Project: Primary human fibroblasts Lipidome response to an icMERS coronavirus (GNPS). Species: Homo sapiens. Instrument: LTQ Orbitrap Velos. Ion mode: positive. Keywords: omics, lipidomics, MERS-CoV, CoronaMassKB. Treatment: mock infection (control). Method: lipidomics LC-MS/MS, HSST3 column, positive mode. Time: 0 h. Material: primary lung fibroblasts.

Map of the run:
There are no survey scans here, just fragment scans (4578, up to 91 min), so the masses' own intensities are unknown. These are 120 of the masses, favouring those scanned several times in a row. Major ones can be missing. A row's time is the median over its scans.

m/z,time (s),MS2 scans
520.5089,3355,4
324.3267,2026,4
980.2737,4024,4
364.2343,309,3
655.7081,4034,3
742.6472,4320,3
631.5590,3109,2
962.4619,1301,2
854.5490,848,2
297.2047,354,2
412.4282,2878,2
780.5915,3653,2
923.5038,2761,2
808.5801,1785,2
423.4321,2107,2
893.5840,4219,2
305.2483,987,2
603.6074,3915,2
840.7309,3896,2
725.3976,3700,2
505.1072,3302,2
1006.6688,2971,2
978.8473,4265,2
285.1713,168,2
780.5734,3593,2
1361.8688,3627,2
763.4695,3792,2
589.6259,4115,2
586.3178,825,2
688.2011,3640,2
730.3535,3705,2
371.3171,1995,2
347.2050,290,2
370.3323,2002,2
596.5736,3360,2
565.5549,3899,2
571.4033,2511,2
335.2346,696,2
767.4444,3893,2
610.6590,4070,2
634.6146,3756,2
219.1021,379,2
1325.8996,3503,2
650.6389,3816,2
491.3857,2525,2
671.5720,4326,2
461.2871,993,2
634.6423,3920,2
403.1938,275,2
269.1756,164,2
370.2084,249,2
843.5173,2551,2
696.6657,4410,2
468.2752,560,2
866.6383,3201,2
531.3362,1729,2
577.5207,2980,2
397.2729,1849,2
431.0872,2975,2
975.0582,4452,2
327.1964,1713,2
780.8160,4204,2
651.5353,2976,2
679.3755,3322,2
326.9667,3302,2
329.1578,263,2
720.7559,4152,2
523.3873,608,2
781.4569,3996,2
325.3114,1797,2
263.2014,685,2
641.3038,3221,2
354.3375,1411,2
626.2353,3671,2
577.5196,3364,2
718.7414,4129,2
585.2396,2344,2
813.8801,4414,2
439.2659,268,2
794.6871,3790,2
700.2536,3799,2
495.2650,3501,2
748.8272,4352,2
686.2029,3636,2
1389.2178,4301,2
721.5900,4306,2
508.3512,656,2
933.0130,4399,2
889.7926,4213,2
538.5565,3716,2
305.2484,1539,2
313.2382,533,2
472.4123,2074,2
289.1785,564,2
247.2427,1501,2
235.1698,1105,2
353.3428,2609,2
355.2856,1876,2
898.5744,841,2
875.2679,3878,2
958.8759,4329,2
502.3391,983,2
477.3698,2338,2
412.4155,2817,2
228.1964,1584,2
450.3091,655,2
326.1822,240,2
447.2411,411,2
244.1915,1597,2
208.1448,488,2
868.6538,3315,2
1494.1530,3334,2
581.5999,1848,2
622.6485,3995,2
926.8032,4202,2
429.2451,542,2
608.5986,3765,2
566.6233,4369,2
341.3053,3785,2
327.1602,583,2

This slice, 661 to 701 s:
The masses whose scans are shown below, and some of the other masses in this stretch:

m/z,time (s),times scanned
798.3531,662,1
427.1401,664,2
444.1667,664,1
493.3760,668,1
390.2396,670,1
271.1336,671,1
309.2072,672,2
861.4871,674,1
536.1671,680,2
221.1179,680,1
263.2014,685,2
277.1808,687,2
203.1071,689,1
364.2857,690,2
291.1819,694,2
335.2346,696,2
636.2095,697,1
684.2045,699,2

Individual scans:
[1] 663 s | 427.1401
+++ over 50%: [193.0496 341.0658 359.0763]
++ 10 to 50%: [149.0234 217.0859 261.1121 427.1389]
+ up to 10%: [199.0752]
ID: Likely formula C23H22O8 ([M+H]+, ion C23H23O8+). Confidence 0.80.

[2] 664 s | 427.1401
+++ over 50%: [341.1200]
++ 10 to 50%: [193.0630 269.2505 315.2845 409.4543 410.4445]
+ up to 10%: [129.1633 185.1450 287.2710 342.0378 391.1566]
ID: Best ion formula, uncertain: C23H23O8+. This scan alone may not settle the call.

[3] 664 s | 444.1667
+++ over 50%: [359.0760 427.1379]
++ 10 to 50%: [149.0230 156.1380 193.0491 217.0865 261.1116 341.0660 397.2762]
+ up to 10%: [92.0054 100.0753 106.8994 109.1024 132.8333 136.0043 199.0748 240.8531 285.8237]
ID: Comes out with scan 1, and the two masses fit one molecule, C23H22O8, as [M+H]+ there and [M+NH4]+ here. That would make the ion C23H26NO8+.
Possible structures for C23H22O8 [M+NH4]+ (probability):
- O=C1OCCCCCOC(=O)c2ccc(cc2)C(=O)OCCOC(=O)c2ccc1cc2 (in silico) 0.10
- CC1(C)COC(=O)c2ccc(cc2)C(=O)OCCOC(=O)c2ccc(cc2)C(=O)OC1 (in silico) 0.07
- something else 0.83

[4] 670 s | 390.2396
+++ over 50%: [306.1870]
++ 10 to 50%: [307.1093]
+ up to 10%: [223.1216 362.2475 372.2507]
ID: Best ion formula, uncertain: C21H32N3O4+. This scan alone may not settle the call.

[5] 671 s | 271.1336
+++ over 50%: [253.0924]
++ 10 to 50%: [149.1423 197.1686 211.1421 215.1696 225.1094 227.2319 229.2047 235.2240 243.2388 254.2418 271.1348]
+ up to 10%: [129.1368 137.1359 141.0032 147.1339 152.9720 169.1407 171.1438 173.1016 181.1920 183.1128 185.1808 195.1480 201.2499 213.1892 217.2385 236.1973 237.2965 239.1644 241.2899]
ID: Composition C17H19O3+; not identified further. This scan alone may not settle the call. Much of the strong signal is not assigned to this ion.

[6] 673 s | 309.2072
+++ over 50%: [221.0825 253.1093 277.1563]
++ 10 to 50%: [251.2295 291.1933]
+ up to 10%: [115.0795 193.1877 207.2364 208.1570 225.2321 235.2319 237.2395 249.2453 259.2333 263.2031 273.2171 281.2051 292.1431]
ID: Composition C18H29O4+; not identified further. This scan alone may not settle the call. Much of the strong signal is not assigned to this ion.

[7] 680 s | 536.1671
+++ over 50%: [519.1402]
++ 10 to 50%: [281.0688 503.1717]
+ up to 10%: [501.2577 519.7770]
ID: Likely siloxane background ion. This scan alone may not settle the call. Confidence 0.93.

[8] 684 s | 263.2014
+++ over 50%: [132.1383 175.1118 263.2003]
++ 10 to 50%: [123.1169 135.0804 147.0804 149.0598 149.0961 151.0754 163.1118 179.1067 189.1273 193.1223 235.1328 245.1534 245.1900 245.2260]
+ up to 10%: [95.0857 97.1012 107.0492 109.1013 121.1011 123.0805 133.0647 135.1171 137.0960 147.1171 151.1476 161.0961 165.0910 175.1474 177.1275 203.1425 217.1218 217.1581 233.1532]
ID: Peaks explained: 179.1067 C11H15O2+, 175.1118 C12H15O+, 151.0754 C9H11O2+, 149.0961 C10H13O+, 135.0804 C9H11O+, 123.1169 C9H15+. Composition C17H27O2+; not identified further. Confidence 0.99.

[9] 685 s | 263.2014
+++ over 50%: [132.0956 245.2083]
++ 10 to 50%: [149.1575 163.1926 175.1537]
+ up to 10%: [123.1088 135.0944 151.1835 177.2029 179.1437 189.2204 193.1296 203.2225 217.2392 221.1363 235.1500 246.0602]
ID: Composition C17H27O2+; not identified further. This scan alone may not settle the call. Much of the strong signal is not assigned to this ion.

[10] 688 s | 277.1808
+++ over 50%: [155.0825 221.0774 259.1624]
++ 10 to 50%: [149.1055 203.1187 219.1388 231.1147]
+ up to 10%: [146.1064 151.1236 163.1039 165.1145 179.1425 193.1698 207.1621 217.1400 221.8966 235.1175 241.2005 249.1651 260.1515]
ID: Composition C17H25O3+; not identified further. This scan alone may not settle the call. Much of the strong signal is not assigned to this ion.

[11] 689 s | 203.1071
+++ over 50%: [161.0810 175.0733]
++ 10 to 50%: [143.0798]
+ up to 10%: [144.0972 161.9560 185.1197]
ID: Composition C13H15O2+; not identified further. This scan alone may not settle the call. Much of the strong signal is not assigned to this ion.

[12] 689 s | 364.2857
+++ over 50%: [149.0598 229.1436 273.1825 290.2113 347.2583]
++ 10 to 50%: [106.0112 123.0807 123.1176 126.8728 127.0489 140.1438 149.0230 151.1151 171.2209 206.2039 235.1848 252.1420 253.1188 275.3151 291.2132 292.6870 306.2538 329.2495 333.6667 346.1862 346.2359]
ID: Best ion formula, uncertain: C22H38NO3+.

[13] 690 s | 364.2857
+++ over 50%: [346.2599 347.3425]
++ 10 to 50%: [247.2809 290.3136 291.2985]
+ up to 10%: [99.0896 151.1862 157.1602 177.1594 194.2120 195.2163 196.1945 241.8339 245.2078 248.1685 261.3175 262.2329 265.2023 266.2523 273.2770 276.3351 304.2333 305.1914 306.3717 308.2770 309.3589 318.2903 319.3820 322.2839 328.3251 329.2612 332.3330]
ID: Best ion formula, uncertain: C22H38NO3+. Much of the strong signal is not assigned to this ion.

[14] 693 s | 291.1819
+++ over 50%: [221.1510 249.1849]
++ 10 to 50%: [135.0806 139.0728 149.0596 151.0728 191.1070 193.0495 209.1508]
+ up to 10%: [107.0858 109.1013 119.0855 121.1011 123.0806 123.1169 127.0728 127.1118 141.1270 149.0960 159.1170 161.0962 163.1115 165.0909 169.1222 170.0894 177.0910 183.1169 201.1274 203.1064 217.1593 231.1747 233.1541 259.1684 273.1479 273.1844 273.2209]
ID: Best ion formula, uncertain: C14H27O6+. The call may need more than this one scan. Much of the strong signal is not assigned to this ion.

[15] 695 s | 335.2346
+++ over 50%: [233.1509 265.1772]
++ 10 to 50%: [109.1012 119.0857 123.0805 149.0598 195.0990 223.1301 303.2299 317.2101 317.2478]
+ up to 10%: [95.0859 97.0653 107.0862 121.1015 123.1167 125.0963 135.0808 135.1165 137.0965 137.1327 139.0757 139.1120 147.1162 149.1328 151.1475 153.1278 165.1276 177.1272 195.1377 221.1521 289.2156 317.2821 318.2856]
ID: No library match. No formula scored well. Low-mass fragments fit 137.1327 C10H17+, 121.1015 C9H13+, 119.0857 C9H11+, 109.1012 C8H13+, 95.0859 C7H11+.

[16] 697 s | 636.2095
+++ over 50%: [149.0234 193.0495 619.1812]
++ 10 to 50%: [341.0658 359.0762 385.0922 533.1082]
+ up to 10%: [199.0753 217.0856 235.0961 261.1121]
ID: Likely formula C33H30O12 ([M+NH4]+, ion C33H34NO12+). Confidence 0.87.

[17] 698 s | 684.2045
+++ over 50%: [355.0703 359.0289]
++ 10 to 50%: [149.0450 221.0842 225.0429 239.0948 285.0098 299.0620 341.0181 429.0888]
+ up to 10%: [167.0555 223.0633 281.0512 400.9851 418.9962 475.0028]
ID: Likely siloxane background ion. Confidence 0.95.

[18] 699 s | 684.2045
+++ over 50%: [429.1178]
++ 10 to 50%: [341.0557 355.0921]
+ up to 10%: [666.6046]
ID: Likely siloxane background ion. This scan alone may not settle the call. Confidence 0.93.

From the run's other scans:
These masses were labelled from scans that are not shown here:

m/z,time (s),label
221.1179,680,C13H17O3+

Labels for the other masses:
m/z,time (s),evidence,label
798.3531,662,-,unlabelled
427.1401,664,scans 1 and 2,probably C23H22O8 [M+H]+
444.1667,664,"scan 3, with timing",probably [M+NH4]+ of the molecule that gives 427.1401 (C23H22O8)
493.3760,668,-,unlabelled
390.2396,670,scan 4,tentatively C21H32N3O4+
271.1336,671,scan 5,probably C17H19O3+ (the spectrum may be mixed)
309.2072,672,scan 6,probably C18H29O4+ (the spectrum may be mixed)
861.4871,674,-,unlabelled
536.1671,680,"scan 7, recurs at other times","probably a siloxane background ion (perhaps background, or a peak's tail)"
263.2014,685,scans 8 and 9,C17H27O2+
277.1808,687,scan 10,probably C17H25O3+ (the spectrum may be mixed)
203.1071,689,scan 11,probably C13H15O2+ (the spectrum may be mixed)
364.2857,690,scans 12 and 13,tentatively C22H38NO3+
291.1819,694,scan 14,tentatively C14H27O6+ (the spectrum may be mixed)
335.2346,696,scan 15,unlabelled
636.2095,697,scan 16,probably C33H30O12 [M+NH4]+
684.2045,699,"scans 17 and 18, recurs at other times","probably a siloxane background ion (perhaps background, or a peak's tail)"

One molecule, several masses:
- At 664 s, 2 masses probably come from one molecule, C23H22O8: 427.1401 [M+H]+ and 444.1667 [M+NH4]+.